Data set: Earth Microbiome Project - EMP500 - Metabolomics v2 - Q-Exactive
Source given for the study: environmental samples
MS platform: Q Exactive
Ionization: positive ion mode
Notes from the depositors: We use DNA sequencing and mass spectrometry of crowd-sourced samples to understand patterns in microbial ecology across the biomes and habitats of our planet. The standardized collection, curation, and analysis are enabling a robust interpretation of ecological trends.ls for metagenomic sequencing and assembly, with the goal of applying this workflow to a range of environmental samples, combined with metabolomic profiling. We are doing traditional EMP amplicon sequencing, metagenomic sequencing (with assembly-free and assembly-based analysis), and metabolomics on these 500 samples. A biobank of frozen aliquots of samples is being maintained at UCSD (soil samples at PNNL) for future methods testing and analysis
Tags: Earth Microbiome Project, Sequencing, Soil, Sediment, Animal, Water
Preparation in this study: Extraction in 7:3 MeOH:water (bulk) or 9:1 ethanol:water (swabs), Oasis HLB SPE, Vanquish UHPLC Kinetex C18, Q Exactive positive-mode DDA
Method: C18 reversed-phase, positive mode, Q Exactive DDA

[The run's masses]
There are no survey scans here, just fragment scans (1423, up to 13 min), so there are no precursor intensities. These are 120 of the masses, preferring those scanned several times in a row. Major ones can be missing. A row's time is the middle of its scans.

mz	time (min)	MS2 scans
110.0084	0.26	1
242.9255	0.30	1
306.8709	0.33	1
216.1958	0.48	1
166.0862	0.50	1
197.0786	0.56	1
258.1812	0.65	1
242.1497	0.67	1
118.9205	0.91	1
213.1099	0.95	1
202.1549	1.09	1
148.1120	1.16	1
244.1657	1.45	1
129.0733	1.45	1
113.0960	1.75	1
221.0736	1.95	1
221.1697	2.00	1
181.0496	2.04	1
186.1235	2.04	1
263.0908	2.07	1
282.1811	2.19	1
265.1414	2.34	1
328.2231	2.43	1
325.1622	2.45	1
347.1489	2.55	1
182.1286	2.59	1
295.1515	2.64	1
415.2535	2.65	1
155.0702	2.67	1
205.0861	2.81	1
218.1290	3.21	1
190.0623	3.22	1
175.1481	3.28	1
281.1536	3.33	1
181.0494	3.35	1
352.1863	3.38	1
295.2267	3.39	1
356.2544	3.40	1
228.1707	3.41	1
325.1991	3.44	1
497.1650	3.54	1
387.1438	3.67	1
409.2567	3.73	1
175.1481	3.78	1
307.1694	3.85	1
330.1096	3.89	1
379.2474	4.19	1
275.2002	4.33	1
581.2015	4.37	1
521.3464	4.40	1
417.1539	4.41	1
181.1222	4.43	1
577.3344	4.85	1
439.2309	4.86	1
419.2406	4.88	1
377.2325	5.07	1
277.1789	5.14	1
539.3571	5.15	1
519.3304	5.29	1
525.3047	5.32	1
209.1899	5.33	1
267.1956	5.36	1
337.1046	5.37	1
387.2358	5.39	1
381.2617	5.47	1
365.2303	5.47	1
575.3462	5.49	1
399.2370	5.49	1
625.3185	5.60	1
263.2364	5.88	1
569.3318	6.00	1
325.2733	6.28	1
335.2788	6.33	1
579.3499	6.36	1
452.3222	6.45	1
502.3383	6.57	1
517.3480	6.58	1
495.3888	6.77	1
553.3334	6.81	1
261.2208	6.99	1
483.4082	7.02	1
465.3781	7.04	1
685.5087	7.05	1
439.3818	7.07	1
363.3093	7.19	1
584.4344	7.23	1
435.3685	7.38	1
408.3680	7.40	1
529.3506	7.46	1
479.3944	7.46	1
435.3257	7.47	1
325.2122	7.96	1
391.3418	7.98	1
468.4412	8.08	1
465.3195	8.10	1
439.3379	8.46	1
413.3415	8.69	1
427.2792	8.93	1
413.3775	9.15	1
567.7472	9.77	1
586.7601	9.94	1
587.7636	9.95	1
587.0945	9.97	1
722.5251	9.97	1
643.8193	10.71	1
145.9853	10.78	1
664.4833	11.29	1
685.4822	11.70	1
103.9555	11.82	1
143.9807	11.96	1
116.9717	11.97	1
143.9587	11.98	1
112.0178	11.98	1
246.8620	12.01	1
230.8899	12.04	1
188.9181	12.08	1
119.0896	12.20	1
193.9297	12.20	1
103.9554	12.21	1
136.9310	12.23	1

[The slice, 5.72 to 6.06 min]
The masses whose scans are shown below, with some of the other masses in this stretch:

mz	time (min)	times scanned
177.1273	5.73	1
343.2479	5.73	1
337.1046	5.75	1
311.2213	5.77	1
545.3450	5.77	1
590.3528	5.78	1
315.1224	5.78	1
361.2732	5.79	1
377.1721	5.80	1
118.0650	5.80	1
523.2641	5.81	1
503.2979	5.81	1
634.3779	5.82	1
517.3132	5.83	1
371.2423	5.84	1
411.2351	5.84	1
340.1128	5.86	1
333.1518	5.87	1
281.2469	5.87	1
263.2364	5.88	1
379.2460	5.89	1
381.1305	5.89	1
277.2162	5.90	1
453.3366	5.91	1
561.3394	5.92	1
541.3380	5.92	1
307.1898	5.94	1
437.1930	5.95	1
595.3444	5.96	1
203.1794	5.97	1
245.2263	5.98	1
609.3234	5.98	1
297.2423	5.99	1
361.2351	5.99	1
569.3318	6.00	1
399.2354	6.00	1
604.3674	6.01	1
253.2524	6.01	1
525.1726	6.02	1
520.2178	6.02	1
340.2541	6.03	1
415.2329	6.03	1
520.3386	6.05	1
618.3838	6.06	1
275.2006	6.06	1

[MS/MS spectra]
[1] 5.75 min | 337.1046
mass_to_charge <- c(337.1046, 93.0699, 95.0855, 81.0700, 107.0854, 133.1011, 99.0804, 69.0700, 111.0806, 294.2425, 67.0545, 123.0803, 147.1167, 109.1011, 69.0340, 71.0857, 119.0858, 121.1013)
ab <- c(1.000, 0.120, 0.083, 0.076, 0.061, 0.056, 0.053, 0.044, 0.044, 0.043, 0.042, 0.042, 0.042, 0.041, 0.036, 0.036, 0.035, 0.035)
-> Tentative composition C18H18NaO5+. Estimated probability 0.78.

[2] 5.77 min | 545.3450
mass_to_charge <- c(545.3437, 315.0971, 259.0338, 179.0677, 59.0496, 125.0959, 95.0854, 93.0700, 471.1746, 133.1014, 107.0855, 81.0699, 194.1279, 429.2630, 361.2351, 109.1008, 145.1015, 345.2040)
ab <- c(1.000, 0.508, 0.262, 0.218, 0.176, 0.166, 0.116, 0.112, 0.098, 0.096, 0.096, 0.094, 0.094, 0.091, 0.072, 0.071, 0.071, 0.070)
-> Tentative composition C30H50NaO7+. Another ion of the same compound would help confirm this. Estimated probability 0.61.

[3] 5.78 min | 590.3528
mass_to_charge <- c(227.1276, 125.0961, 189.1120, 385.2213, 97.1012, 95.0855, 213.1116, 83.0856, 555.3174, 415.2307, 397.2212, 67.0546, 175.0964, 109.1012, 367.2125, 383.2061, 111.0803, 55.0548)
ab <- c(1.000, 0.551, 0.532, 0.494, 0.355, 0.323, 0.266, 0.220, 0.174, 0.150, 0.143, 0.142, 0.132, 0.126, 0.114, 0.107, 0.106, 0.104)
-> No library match. Ranked ion formulas (unconfirmed): C29H52NO11+ 0.79. Fragments with one fitting formula: 125.0961 C8H13O+, 97.1012 C7H13+, 95.0855 C7H11+, 83.0856 C6H11+, 67.0546 C5H7+.

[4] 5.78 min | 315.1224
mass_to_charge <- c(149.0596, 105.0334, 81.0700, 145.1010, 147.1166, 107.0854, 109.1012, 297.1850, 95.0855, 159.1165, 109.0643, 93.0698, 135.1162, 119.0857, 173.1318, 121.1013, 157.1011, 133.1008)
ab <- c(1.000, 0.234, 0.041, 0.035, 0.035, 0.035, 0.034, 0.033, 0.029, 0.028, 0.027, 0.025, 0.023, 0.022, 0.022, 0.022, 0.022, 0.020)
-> Fragments: 149.0596 C9H9O2+, 105.0334 C7H5O+, 81.0700 C6H9+. [M+H]+ of C18H18O5, probably Diethylene glycol dibenzoate, O=C(OCCOCCOC(=O)c1ccccc1)c1ccccc1. Estimated probability 0.76.
Ranked candidates for C18H18O5 [M+H]+:
- Diethylene glycol dibenzoate, O=C(OCCOCCOC(=O)c1ccccc1)c1ccccc1, p=76%
- something else, p=24%

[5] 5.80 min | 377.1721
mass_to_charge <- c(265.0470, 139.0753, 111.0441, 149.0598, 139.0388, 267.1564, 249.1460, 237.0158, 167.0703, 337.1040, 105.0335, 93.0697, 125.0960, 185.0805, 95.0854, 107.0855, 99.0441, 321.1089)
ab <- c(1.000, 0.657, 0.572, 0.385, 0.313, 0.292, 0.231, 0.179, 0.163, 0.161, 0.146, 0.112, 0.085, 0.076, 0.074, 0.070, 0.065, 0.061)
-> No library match. Ranked ion formulas (unconfirmed): C17H30O7P+ 0.25; C22H26NaO4+ 0.08. Fragments with one fitting formula: 167.0703 C9H11O3+, 139.0753 C8H11O2+, 139.0388 C7H7O3+, 111.0441 C6H7O2+, 93.0697 C7H9+.

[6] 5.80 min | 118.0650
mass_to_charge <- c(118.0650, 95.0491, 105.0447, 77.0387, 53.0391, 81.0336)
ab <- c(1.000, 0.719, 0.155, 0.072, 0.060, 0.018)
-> Tentative composition C8H8N+.

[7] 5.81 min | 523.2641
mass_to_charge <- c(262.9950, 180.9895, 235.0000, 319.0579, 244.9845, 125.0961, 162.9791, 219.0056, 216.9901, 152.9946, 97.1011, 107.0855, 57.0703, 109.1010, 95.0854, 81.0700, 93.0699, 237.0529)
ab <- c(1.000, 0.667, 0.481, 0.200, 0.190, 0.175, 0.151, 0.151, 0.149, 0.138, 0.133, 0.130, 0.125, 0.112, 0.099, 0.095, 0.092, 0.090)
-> Tentative composition C24H44O10P+. Estimated probability 0.57.
Ranked candidates for C24H43O10P [M+H]+:
- CCCCOC(=O)CC(C(=O)OCCCC)P(=O)(O)C(CC(=O)OCCCC)C(=O)OCCCC (in silico), p=22%
- something else, p=78%

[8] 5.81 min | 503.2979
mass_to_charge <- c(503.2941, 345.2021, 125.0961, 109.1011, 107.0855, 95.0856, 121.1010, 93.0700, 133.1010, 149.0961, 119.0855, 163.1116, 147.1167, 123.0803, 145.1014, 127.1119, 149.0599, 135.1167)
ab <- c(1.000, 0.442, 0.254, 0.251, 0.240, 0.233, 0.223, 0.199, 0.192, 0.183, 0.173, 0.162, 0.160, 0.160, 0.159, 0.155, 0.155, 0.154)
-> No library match. Formula: undetermined. Fragments with one fitting formula: 125.0961 C8H13O+, 121.1010 C9H13+, 109.1011 C8H13+, 107.0855 C8H11+, 95.0856 C7H11+.

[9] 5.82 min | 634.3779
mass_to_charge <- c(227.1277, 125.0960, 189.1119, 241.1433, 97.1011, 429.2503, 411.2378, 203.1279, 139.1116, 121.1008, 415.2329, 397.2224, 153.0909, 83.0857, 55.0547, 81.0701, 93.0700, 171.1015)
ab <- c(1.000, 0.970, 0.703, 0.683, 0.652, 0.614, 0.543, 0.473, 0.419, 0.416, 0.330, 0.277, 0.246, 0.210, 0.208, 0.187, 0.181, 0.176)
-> Tentative composition C31H56NO12+.

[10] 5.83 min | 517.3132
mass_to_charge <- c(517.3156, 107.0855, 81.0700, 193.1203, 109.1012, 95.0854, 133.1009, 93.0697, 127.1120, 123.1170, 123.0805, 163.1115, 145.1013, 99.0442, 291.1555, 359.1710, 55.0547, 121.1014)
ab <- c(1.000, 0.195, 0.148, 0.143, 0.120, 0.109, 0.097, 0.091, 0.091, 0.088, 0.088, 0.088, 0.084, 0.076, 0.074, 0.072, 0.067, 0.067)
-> Tentative composition C28H46NaO7+. Estimated probability 0.57.

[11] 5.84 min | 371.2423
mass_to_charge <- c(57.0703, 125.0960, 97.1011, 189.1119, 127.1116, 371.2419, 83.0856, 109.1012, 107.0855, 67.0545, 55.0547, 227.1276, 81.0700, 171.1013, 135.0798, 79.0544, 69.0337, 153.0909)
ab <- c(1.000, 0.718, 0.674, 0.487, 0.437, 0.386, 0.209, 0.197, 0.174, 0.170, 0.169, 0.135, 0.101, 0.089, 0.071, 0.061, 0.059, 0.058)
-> Assigned ions: 125.0960 C8H13O+, 57.0703 C4H9+. Tentative composition C20H35O6+. Estimated probability 0.88.

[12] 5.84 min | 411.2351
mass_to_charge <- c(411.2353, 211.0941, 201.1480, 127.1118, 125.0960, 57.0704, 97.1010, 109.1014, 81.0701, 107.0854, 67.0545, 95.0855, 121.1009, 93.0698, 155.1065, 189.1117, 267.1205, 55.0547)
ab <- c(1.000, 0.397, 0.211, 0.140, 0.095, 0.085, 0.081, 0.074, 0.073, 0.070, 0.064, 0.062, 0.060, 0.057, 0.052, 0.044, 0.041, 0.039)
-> Assigned ions: 211.0941 C9H16NaO4+, 201.1480 C11H21O3+, 127.1118 C8H15O+. Tentative composition C20H36NaO7+.

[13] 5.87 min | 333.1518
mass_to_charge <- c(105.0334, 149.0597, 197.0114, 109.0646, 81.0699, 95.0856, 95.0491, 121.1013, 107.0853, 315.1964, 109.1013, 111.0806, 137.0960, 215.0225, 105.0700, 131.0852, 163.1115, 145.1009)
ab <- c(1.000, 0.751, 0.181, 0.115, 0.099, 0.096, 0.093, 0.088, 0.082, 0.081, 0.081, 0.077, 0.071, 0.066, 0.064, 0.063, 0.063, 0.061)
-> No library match. Ranked ion formulas (unconfirmed): C19H25O3S+ 0.27; C13H26NaO8+ 0.19. Fragments with one fitting formula: 121.1013 C9H13+, 109.0646 C7H9O+, 95.0856 C7H11+, 95.0491 C6H7O+, 81.0699 C6H9+.

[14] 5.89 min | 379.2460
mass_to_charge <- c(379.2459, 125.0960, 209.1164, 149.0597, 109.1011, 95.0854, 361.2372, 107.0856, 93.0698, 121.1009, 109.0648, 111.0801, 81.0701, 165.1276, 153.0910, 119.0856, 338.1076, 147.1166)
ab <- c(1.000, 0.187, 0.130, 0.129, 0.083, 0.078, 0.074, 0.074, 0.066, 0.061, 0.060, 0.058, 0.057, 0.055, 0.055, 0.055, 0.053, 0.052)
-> Likely formula C22H34O5 ([M+H]+, ion C22H35O5+). Estimated probability 0.77.

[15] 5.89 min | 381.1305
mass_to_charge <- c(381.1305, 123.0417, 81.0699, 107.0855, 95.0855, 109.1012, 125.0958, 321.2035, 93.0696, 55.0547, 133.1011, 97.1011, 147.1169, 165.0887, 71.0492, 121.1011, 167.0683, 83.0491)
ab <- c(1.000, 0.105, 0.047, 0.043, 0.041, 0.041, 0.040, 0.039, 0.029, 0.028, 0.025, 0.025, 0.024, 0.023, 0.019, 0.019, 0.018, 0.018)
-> Likely formula C20H22O6 ([M+Na]+, ion C20H22NaO6+). Estimated probability 0.70.
Ranked candidates for C20H22O6 [M+Na]+:
- pinoresinol, COc1cc(C2OCC3C(c4ccc(O)c(OC)c4)OCC23)ccc1O, p=20%
- something else, p=80%

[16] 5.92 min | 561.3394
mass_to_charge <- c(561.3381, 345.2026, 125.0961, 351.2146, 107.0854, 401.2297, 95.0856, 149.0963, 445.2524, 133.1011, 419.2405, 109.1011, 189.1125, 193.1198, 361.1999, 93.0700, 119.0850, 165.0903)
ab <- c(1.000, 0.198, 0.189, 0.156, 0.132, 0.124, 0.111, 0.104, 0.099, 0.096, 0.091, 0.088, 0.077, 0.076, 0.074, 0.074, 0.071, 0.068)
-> Peaks explained: 345.2026 C19H30NaO4+, 125.0961 C8H13O+. Tentative composition C30H50NaO8+. Estimated probability 0.57.

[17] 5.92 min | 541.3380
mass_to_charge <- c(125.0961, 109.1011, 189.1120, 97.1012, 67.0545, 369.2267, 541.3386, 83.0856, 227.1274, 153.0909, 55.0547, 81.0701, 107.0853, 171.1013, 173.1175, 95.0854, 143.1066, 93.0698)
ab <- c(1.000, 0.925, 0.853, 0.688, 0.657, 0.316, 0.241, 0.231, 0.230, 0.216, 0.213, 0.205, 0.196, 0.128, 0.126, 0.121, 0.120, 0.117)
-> Tentative composition C26H51N2NaO6P+. Another ion of the same compound would help confirm this. Estimated probability 0.53.

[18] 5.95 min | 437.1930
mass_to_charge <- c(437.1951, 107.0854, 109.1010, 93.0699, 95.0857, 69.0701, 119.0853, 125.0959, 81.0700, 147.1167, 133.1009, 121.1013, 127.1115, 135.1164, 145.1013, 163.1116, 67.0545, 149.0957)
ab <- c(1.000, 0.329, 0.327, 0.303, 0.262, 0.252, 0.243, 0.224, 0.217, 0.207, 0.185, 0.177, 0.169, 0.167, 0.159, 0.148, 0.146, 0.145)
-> Peaks explained: 119.0853 C9H11+, 109.1010 C8H13+, 107.0854 C8H11+, 95.0857 C7H11+, 93.0699 C7H9+, 69.0701 C5H9+. Likely formula C21H34O7 ([M+K]+, ion C21H34KO7+). Estimated probability 0.78.

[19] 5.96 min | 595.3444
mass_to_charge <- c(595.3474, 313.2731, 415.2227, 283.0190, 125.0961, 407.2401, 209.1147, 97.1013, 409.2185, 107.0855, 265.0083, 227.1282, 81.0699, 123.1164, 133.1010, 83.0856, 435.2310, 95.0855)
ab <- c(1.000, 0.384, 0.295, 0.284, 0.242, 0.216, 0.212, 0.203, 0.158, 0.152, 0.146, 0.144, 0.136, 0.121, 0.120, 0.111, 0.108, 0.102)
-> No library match. Formula: undetermined. Fragments with one fitting formula: 125.0961 C8H13O+, 123.1164 C9H15+, 107.0855 C8H11+, 97.1013 C7H13+, 81.0699 C6H9+.

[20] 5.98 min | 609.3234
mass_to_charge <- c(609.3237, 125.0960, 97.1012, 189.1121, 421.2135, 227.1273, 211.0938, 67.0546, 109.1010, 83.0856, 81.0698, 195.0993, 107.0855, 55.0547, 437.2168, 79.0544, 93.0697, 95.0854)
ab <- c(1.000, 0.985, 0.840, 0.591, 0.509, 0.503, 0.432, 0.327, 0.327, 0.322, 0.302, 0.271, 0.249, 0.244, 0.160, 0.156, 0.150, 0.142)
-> Tentative composition C30H50NaO11+.

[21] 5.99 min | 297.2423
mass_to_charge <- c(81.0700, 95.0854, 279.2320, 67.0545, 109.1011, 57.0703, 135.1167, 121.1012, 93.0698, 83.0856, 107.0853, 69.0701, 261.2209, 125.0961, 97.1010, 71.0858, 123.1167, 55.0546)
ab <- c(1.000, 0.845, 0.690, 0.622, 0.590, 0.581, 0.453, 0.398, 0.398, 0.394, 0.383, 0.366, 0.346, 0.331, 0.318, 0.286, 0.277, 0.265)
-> Assigned product ions: 279.2320 C18H31O2+, 95.0854 C7H11+, 81.0700 C6H9+. A weak lead: FA 18:1;O2, C18H34O4, [M+H-H2O]+. Estimated probability 0.54.

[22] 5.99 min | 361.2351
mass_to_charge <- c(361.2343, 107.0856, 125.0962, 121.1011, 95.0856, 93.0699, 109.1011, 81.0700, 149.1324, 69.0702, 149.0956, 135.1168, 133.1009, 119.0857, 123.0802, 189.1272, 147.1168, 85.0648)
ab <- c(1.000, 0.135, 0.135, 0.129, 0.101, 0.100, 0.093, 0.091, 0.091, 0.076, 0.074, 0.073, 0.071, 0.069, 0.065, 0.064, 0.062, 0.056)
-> Composition C20H34NaO4+; not identified further. Another ion of the same compound would help confirm this. Estimated probability 0.98.

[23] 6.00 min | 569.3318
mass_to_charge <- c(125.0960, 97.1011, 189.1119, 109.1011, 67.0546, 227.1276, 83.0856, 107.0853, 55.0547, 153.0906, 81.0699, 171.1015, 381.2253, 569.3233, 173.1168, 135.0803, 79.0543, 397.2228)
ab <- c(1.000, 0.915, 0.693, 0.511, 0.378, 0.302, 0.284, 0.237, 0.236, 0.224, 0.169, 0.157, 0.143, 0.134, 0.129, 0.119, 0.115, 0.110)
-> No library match. Ranked ion formulas (unconfirmed): C30H49O10+ 0.89. Assuming C30H49O10+: fragments: 227.1276 C12H19O4+, 189.1119 C9H17O4+, 125.0960 C8H13O+, 109.1011 C8H13+, 97.1011 C7H13+, 67.0546 C5H7+.

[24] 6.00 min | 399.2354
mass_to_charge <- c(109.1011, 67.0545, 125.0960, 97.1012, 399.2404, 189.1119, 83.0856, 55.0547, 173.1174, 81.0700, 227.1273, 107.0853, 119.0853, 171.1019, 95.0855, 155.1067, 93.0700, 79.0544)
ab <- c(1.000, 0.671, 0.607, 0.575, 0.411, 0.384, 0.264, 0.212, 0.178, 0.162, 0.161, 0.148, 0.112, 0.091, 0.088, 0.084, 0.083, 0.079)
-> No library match. Ranked ion formulas (unconfirmed): C19H36NaO7+ 0.18. Fragments with one fitting formula: 125.0960 C8H13O+, 109.1011 C8H13+, 97.1012 C7H13+, 83.0856 C6H11+, 67.0545 C5H7+.

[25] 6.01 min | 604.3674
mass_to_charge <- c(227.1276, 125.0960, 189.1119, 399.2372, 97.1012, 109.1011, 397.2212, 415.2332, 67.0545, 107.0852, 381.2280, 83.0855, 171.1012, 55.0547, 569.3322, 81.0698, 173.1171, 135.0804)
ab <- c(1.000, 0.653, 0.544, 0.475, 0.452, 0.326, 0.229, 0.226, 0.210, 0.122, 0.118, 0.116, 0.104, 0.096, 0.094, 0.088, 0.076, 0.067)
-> Tentative composition C30H54NO11+.

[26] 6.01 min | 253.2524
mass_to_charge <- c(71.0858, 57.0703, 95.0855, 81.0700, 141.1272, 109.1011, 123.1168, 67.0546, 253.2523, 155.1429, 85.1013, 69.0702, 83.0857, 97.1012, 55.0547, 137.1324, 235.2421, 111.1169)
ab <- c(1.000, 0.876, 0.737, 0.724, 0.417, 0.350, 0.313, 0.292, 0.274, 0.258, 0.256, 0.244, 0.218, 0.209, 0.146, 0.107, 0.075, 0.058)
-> Assigned ions: 123.1168 C9H15+, 109.1011 C8H13+, 95.0855 C7H11+, 81.0700 C6H9+, 71.0858 C5H11+, 57.0703 C4H9+. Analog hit: stearic acid | CCCCCCCCCCCCCCCCCC(=O)O | [M+H-H2O]+ | delta -14.0157 | -CH2. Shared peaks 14, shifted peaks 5. Ion formula C17H33O+. Treat the relationship as a lead only.

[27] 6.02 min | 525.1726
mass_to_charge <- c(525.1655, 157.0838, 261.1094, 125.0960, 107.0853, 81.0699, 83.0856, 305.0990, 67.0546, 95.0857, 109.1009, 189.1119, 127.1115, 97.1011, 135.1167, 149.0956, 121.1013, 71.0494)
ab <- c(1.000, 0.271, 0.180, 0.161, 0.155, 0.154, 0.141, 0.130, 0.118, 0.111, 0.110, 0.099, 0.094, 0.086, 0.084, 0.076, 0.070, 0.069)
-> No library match. Ranked ion formulas (unconfirmed): C26H30NaO10+ 0.37. Fragments with one fitting formula: 125.0960 C8H13O+, 107.0853 C8H11+, 83.0856 C6H11+, 81.0699 C6H9+, 67.0546 C5H7+.

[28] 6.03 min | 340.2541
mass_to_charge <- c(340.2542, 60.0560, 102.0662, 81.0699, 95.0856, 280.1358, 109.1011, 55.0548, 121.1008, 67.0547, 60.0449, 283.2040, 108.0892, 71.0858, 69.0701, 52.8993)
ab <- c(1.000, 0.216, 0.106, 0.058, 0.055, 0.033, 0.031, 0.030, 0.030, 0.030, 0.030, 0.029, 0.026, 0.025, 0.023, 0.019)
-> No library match. Formula: undetermined. Fragments with one fitting formula: 121.1008 C9H13+, 109.1011 C8H13+, 102.0662 C3H8N3O+, 95.0856 C7H11+, 81.0699 C6H9+.

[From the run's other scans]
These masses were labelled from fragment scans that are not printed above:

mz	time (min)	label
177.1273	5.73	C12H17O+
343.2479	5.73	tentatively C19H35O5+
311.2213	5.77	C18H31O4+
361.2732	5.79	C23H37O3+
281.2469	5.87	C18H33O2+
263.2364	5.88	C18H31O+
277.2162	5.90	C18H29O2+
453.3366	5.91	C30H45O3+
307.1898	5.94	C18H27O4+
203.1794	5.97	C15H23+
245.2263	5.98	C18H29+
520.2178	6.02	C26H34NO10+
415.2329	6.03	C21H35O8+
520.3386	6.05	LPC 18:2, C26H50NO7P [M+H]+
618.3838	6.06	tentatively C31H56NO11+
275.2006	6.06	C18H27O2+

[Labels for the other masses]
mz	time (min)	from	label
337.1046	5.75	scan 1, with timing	probably [M+Na]+ of the molecule that gives 315.1224 (likely Diethylene glycol dibenzoate), usually a lab contaminant
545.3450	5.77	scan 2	tentatively C30H50NaO7+
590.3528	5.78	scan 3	unlabelled
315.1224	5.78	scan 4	likely Diethylene glycol dibenzoate, C18H18O5 [M+H]+, usually a lab contaminant
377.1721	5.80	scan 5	unlabelled
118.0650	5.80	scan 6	tentatively C8H8N+
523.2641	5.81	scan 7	tentatively C24H44O10P+
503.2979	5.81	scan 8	unlabelled
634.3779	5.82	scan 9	tentatively C31H56NO12+
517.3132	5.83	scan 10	tentatively C28H46NaO7+
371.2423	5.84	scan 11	tentatively C20H35O6+
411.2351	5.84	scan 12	tentatively C20H36NaO7+
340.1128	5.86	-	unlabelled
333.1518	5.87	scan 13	unlabelled
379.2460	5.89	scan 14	probably C22H34O5 [M+H]+
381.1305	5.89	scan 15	probably C20H22O6 [M+Na]+
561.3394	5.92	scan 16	tentatively C30H50NaO8+
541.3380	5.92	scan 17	tentatively C26H51N2NaO6P+
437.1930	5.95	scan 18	probably C21H34O7 [M+K]+
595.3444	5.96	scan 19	unlabelled
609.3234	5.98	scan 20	tentatively C30H50NaO11+
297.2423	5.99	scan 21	tentatively FA 18:1;O2, C18H34O4 [M+H-H2O]+
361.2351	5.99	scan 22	probably C20H34NaO4+
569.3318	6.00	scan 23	unlabelled
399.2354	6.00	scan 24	unlabelled
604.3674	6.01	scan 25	tentatively C30H54NO11+
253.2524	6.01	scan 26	C17H33O+
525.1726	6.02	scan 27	unlabelled
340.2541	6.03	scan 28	unlabelled

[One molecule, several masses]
- At 5.78 min, 2 masses probably come from one molecule, likely Diethylene glycol dibenzoate (C18H18O5), usually a lab contaminant: 315.1224 [M+H]+ and 337.1046 [M+Na]+.